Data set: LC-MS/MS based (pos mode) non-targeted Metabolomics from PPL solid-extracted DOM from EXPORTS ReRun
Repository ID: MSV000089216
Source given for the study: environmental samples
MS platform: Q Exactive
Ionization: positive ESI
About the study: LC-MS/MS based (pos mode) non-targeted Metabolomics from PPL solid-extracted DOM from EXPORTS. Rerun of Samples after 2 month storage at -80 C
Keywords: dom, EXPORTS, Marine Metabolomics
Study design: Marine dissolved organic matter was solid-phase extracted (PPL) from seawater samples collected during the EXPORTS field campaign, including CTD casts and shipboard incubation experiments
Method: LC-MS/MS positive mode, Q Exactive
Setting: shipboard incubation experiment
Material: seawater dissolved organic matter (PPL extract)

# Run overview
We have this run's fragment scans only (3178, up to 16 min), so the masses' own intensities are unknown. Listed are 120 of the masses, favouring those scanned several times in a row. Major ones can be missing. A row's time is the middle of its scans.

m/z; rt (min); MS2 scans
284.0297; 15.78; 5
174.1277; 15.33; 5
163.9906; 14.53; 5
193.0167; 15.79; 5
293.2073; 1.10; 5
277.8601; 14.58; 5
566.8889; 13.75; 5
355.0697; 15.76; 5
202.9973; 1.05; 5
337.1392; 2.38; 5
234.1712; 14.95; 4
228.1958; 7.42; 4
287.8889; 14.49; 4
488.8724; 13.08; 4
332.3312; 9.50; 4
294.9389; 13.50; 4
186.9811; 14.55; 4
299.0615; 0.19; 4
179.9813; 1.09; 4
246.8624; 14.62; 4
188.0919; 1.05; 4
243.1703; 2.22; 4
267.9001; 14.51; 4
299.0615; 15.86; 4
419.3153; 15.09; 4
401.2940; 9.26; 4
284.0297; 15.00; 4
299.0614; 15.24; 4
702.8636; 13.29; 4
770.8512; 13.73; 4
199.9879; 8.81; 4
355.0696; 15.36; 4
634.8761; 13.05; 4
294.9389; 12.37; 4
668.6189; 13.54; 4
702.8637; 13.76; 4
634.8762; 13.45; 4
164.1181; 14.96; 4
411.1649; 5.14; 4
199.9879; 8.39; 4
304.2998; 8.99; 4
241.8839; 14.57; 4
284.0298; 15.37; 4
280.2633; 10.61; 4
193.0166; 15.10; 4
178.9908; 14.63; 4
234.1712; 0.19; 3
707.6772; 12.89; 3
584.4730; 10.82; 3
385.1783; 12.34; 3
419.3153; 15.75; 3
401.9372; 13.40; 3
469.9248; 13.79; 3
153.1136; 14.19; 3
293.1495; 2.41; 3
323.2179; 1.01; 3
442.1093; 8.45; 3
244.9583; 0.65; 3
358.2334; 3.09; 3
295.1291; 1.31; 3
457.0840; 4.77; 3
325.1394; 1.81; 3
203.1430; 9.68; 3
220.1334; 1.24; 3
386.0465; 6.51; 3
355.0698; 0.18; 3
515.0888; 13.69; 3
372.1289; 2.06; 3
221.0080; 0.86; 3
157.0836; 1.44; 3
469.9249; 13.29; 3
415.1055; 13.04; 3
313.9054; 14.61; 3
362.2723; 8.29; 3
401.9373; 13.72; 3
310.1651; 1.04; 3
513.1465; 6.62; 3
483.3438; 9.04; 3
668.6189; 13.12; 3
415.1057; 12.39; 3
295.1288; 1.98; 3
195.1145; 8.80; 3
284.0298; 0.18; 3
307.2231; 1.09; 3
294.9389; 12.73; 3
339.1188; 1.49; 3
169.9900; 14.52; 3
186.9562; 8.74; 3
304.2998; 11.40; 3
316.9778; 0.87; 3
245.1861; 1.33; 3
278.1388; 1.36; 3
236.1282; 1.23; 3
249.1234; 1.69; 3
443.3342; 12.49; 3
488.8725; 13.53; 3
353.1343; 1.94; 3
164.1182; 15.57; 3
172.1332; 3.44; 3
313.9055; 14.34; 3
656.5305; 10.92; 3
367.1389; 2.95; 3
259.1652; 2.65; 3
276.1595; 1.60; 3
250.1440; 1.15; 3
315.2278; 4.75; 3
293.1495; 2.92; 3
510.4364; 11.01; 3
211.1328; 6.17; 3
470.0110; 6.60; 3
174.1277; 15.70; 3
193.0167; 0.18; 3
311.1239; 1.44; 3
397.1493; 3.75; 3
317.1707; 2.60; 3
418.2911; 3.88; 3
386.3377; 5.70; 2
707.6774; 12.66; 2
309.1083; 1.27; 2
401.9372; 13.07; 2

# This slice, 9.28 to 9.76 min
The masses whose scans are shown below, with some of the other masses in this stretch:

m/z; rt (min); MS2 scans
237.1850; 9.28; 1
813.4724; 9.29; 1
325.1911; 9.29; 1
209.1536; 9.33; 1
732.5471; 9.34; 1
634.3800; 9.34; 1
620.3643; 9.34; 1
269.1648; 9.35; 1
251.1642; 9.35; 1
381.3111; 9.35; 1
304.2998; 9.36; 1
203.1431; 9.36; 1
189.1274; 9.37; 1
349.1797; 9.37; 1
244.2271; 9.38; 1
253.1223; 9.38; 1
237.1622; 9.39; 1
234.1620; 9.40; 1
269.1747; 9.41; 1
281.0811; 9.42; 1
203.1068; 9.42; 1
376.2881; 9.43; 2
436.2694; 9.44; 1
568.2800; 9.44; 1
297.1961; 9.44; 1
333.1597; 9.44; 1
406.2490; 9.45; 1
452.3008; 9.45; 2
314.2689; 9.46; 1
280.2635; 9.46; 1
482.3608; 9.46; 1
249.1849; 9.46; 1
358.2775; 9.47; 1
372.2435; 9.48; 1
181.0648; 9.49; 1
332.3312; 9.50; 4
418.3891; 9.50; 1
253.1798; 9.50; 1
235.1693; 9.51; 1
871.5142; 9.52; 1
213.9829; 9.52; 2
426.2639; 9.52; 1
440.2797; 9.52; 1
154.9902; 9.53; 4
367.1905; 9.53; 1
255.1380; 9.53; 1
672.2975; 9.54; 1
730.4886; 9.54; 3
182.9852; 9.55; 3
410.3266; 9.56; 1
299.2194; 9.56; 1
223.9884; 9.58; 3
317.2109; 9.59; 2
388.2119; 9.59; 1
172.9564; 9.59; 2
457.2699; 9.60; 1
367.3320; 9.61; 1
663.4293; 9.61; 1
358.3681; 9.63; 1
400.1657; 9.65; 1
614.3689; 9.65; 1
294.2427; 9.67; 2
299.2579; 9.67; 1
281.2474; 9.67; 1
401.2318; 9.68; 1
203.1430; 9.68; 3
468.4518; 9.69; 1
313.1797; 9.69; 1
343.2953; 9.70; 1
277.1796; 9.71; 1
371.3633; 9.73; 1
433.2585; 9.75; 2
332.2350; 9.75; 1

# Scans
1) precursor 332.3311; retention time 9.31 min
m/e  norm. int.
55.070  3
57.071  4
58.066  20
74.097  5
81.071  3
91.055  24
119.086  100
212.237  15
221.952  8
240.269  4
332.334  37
Ion formula probably C23H42N+. Confidence 0.79.
Peak assignments:
332.334 C23H42N+ (precursor)
212.237 C14H30N+
119.086 C9H11+
91.055 C7H7+
74.097 C4H12N+
58.066 C3H8N+
Ranked candidates for C23H42N [M]+:
dodecyl-[(4-ethylphenyl)methyl]-dimethylazanium, CCCCCCCCCCCC[N+](C)(C)Cc1ccc(CC)cc1, p=27%
Benzyl-dimethyl-tetradecylammonium, CCCCCCCCCCCCCC[N+](C)(C)Cc1ccccc1, p=8%
dodecyl-dimethyl-(1-phenylpropan-2-yl)azanium, CCCCCCCCCCCC[N+](C)(C)C(C)Cc1ccccc1, p=6%
something else, p=59%

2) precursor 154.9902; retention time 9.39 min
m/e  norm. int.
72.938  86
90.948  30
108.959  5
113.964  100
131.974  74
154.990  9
Reads as inorganic or metal-containing ion. Confidence 0.80.

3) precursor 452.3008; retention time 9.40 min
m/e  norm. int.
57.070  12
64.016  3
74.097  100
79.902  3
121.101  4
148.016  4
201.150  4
Ion formula probably C25H42NO6+. This ion alone may not settle the call. Confidence 0.56.
Peak assignments:
74.097 C4H12N+
57.070 C4H9+

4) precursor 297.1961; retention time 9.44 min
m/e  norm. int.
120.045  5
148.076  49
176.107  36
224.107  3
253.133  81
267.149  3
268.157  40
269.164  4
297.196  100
C19H25N2O+; most likely C19H24N2O as [M+H]+. No structure assigned. Confidence 0.99. Likely class: Benzene and substituted derivatives.
Peak assignments:
297.196 C19H25N2O+ (precursor)
268.157 C17H20N2O+•
253.133 C16H17N2O+
176.107 C11H14NO+
148.076 C9H10NO+
120.045 C7H6NO+

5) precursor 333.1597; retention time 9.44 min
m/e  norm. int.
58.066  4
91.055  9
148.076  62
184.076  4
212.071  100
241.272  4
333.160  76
The ion is C21H21N2O2+. Confidence 0.96.
Peak assignments:
333.160 C21H21N2O2+ (precursor)
212.071 C13H10NO2+
148.076 C9H10NO+
91.055 C7H7+

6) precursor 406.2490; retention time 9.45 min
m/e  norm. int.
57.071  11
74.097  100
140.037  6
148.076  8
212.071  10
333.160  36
Ion formula probably C25H32N3O2+. Confidence 0.59.
Peak assignments:
333.160 C21H21N2O2+
212.071 C13H10NO2+
148.076 C9H10NO+
74.097 C4H12N+
57.071 C4H9+

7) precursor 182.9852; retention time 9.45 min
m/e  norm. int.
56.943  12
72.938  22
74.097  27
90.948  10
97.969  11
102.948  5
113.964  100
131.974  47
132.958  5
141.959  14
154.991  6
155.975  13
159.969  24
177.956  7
Reads as inorganic or metal-containing ion. Confidence 0.80.

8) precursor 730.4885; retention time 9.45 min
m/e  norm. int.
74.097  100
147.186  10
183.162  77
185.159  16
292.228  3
Small ions: 74.097 C4H12N+. Tentative formulas, best first: C42H68NO9+, score 0.47. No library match.

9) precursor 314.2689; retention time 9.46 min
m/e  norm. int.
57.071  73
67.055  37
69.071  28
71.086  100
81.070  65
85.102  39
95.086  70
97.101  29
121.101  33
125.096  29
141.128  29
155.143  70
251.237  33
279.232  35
The ion is C18H36NO3+. Confidence 1.00.
Peak assignments:
251.237 C17H31O+
155.143 C10H19O+
141.128 C9H17O+
125.096 C8H13O+
121.101 C9H13+
97.101 C7H13+
95.086 C7H11+
85.102 C6H13+
81.070 C6H9+
71.086 C5H11+
69.071 C5H9+
67.055 C5H7+
57.071 C4H9+

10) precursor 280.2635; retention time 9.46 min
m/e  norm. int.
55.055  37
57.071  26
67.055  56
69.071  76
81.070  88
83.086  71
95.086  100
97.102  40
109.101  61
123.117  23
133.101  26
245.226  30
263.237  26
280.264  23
A weak lead: FA 18:2 amide, C18H33NO, [M+H]+. Confidence 0.66.
Peak assignments:
280.264 C18H34NO+ (precursor)
263.237 C18H31O+
245.226 C18H29+
133.101 C10H13+
123.117 C9H15+
109.101 C8H13+
97.102 C7H13+
95.086 C7H11+
83.086 C6H11+
81.070 C6H9+
69.071 C5H9+
67.055 C5H7+
57.071 C4H9+
55.055 C4H7+

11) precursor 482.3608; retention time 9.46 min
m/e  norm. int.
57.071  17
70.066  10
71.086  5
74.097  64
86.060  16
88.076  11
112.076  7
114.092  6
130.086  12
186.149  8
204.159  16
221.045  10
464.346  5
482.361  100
Small ions: 114.092 C6H12NO+, 112.076 C6H10NO+, 88.076 C4H10NO+, 86.060 C4H8NO+, 71.086 C5H11+, 70.066 C4H8N+. Formula: undetermined. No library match.

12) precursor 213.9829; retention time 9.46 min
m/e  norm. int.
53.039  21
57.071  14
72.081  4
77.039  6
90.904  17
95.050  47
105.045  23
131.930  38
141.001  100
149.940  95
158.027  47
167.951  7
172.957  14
Reads as inorganic or metal-containing ion. This scan alone may not settle the call. Confidence 0.78.

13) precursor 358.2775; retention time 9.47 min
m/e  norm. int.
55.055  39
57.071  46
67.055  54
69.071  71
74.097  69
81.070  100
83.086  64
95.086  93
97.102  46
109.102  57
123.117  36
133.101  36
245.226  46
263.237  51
Small ions: 133.101 C10H13+, 123.117 C9H15+, 109.102 C8H13+, 97.102 C7H13+, 95.086 C7H11+, 83.086 C6H11+, 81.070 C6H9+, 74.097 C4H12N+. Formula: undetermined. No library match.

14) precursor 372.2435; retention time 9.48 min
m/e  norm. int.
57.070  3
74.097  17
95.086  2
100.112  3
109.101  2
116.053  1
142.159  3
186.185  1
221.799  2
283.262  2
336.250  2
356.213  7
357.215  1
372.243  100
Ion formula probably C25H30N3+. Confidence 0.61. Likely class: Benzene and substituted derivatives.
Peak assignments:
372.243 C25H30N3+ (precursor)
356.213 C24H26N3+
142.159 C9H20N+
109.101 C8H13+
100.112 C6H14N+
95.086 C7H11+
74.097 C4H12N+
57.070 C4H9+

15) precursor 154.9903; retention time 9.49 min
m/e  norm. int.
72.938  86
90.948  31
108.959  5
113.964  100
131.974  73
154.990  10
Reads as inorganic or metal-containing ion. Confidence 0.80.

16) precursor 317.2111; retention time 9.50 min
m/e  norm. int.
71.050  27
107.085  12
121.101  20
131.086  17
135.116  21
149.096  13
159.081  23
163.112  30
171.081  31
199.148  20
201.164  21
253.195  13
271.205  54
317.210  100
The ion is C20H29O3+. Confidence 1.00.
Peak assignments:
317.210 C20H29O3+ (precursor)
253.195 C19H25+
201.164 C15H21+
199.148 C15H19+
171.081 C12H11O+
163.112 C11H15O+
159.081 C11H11O+
149.096 C10H13O+
135.116 C10H15+
131.086 C10H11+
121.101 C9H13+
107.085 C8H11+
71.050 C4H7O+
Ranked candidates:
C=CC1(C)CC2CCC3C(C)(C(=O)O)CCCC3(C)C2=CC1=O as [M+H]+, p=20%
CC(C)c1ccc2c(c1)C(O)CC1C(C)(C(=O)O)CCCC21C as [M+H]+, p=5%
CC(C)C1(O)C=C2C(=O)CC3C(C)(C(=O)O)CCCC3(C)C2CC1 as [M+H-H2O]+, p=4%
CC(C)C1=CCC2C(=CCC3C(C)(C(=O)O)CCCC23C)C1=O as [M+H]+, p=4%
C=C1C(=O)C23CCC4C(C)(C(=O)O)CCCC4(C)C2CCC1C3 as [M+H]+, p=4%
something else, p=63%

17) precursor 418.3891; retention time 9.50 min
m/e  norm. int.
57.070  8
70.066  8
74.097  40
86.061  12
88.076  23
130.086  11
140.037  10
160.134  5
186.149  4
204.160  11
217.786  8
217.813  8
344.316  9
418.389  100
Ion formula probably C24H52NO4+. Confidence 0.55.
Peak assignments:
418.389 C24H52NO4+ (precursor)
344.316 C20H42NO3+
204.160 C10H22NO3+
186.149 C10H20NO2+
160.134 C8H18NO2+
130.086 C6H12NO2+
88.076 C4H10NO+
86.061 C4H8NO+
74.097 C4H12N+
70.066 C4H8N+
57.070 C4H9+

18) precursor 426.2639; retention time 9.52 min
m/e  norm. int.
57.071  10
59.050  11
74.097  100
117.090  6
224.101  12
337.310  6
Ion formula probably C26H36NO4+. Confidence 0.83.
Peak assignments:
74.097 C4H12N+
59.050 C3H7O+
57.071 C4H9+

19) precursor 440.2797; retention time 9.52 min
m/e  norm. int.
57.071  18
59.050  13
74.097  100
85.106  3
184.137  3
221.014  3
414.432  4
Ion formula probably C27H38NO4+. Confidence 0.64.
Peak assignments:
74.097 C4H12N+
59.050 C3H7O+
57.071 C4H9+

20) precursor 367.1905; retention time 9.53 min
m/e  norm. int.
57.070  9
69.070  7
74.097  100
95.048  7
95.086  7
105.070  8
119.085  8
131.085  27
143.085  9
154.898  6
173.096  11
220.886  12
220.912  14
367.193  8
Small ions: 173.096 C12H13O+, 119.085 C9H11+, 105.070 C8H9+, 95.086 C7H11+, 74.097 C4H12N+, 69.070 C5H9+, 57.070 C4H9+. Formula: undetermined. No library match.

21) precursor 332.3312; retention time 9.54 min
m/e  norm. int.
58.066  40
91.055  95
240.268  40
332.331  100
Likely Benzyl-dimethyl-tetradecylammonium, CCCCCCCCCCCCCC[N+](C)(C)Cc1ccccc1 or a close isomer (C23H42N, [M]+). Confidence 0.81. Likely class: Benzene and substituted derivatives.
Peak assignments:
332.331 C23H42N+ (precursor)
240.268 C16H34N+
91.055 C7H7+
58.066 C3H8N+

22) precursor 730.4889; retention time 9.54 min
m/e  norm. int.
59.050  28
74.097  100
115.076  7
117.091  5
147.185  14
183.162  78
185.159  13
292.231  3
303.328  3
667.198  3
Tentative formulas, best first: C42H68NO9+, score 0.52. Top candidate: [M+H]+ of C42H67NO9. If C42H68NO9+: assigned product ions: 117.091 C6H13O2+, 115.076 C6H11O2+, 74.097 C4H12N+, 59.050 C3H7O+. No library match.

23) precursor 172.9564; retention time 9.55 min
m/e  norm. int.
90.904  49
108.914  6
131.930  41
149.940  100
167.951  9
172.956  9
Reads as inorganic or metal-containing ion. Confidence 0.80.

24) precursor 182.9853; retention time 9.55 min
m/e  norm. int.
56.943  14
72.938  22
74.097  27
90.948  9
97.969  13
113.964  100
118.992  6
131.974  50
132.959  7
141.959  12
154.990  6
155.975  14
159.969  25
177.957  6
Reads as inorganic or metal-containing ion. Confidence 0.80.

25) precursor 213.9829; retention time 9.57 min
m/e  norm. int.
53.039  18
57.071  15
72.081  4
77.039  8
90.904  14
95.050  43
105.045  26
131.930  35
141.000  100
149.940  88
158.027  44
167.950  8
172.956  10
Reads as inorganic or metal-containing ion. This scan alone may not settle the call. Confidence 0.78.

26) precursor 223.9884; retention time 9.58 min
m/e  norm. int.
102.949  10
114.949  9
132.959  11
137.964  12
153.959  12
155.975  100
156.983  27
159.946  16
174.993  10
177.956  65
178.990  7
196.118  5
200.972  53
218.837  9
Reads as inorganic or metal-containing ion. Confidence 0.80.

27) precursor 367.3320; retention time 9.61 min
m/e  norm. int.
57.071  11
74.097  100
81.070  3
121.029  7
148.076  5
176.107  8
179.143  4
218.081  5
The ion is C22H43N2O2+. Confidence 0.99.
Peak assignments:
179.143 C12H19O+
176.107 C11H14NO+
148.076 C9H10NO+
121.029 C7H5O2+
74.097 C4H12N+
57.071 C4H9+

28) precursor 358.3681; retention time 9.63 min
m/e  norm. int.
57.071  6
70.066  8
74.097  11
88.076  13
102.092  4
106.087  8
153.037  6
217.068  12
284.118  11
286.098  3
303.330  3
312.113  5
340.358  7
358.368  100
The ion is C22H48NO2+. Confidence 0.91.
Peak assignments:
358.368 C22H48NO2+ (precursor)
340.358 C22H46NO+
106.087 C4H12NO2+
102.092 C5H12NO+
88.076 C4H10NO+
74.097 C4H12N+
70.066 C4H8N+
57.071 C4H9+
Ranked candidates for C22H47NO2 [M+H]+:
Stearyldiethanolamine, CCCCCCCCCCCCCCCCCCN(CCO)CCO, p=11%
something else, p=89%

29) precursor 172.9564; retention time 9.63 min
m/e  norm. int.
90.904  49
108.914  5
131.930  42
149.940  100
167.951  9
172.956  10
Reads as inorganic or metal-containing ion. Confidence 0.80.

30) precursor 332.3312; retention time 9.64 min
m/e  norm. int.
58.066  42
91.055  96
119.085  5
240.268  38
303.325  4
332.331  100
Likely Benzyl-dimethyl-tetradecylammonium, CCCCCCCCCCCCCC[N+](C)(C)Cc1ccccc1 or a close isomer (C23H42N, [M]+). Confidence 0.80. Likely class: Benzene and substituted derivatives.
Peak assignments:
332.331 C23H42N+ (precursor)
240.268 C16H34N+
119.085 C9H11+
91.055 C7H7+
58.066 C3H8N+

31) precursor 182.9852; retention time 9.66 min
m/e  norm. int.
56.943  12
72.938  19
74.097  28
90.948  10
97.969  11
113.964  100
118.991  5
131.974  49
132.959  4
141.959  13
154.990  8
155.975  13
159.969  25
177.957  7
Reads as inorganic or metal-containing ion. Confidence 0.80.

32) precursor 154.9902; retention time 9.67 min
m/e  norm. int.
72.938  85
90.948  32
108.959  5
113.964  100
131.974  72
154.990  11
Reads as inorganic or metal-containing ion. Confidence 0.80.

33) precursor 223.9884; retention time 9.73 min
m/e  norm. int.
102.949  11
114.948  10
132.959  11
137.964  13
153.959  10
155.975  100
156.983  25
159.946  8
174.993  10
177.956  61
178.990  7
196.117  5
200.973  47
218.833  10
Reads as inorganic or metal-containing ion. Confidence 0.80.

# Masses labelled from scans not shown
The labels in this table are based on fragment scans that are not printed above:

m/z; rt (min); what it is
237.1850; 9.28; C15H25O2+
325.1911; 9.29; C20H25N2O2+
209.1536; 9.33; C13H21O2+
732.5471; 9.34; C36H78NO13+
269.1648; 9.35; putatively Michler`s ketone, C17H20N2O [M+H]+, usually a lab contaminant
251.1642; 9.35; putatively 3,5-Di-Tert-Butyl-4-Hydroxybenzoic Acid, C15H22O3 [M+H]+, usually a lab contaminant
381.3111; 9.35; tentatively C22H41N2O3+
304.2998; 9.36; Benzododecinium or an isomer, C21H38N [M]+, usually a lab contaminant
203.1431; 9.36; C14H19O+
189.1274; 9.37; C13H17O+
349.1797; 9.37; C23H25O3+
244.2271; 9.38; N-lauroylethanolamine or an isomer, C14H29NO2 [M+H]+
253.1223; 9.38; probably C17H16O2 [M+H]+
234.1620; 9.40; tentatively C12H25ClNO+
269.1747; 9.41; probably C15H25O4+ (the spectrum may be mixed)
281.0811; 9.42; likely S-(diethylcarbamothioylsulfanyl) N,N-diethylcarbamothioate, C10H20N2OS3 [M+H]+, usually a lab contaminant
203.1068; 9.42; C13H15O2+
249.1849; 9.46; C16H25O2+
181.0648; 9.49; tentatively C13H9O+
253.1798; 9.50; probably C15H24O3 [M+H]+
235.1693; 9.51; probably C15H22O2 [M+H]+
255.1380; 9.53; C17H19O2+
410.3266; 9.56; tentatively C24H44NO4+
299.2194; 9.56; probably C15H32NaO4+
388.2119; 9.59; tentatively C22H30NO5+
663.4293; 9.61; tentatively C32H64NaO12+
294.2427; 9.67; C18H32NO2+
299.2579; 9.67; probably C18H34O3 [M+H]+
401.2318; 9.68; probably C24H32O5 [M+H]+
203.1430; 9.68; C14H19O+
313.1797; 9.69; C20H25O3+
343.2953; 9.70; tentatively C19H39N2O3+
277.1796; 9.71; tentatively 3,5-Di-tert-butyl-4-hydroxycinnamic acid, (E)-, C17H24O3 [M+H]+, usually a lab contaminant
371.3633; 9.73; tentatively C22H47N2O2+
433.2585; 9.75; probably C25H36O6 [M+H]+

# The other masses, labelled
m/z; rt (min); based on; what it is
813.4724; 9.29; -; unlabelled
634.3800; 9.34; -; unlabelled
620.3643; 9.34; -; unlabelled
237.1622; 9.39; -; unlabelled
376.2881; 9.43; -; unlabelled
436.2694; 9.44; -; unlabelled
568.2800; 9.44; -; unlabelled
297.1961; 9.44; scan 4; probably C19H24N2O [M+H]+
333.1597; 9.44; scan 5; C21H21N2O2+
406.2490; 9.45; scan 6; tentatively C25H32N3O2+
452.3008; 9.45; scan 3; tentatively C25H42NO6+
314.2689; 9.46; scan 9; C18H36NO3+
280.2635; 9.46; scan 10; tentatively FA 18:2 amide, C18H33NO [M+H]+
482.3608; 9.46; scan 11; unlabelled
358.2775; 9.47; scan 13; unlabelled
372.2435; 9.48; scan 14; tentatively C25H30N3+
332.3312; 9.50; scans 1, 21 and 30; likely Benzyl-dimethyl-tetradecylammonium or an isomer, C23H42N [M]+, usually a lab contaminant
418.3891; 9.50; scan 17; tentatively C24H52NO4+
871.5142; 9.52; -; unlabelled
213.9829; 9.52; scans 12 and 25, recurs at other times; probably an inorganic or metal-containing ion (perhaps background, or a peak's tail)
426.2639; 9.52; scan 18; tentatively C26H36NO4+
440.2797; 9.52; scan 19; tentatively C27H38NO4+
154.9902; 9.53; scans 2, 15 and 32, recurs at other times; probably an inorganic or metal-containing ion (perhaps background, or a peak's tail)
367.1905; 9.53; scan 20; unlabelled
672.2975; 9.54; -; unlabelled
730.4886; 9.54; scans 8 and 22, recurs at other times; unlabelled (perhaps background, or a peak's tail)
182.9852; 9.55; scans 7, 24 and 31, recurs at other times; probably an inorganic or metal-containing ion (perhaps background, or a peak's tail)
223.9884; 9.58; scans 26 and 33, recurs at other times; probably an inorganic or metal-containing ion (perhaps background, or a peak's tail)
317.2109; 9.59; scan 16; C20H29O3+
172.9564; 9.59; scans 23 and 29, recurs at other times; probably an inorganic or metal-containing ion (perhaps background, or a peak's tail)
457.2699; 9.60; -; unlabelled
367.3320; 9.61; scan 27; C22H43N2O2+
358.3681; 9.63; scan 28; C22H48NO2+
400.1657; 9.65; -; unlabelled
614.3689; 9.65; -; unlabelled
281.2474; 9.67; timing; probably [M+H-H2O]+ of the molecule that gives 299.2579 (C18H34O3)
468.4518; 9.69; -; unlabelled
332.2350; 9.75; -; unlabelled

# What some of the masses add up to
- At 9.67 min, 2 masses probably come from one molecule, C18H34O3: 299.2579 [M+H]+ and 281.2474 [M+H-H2O]+.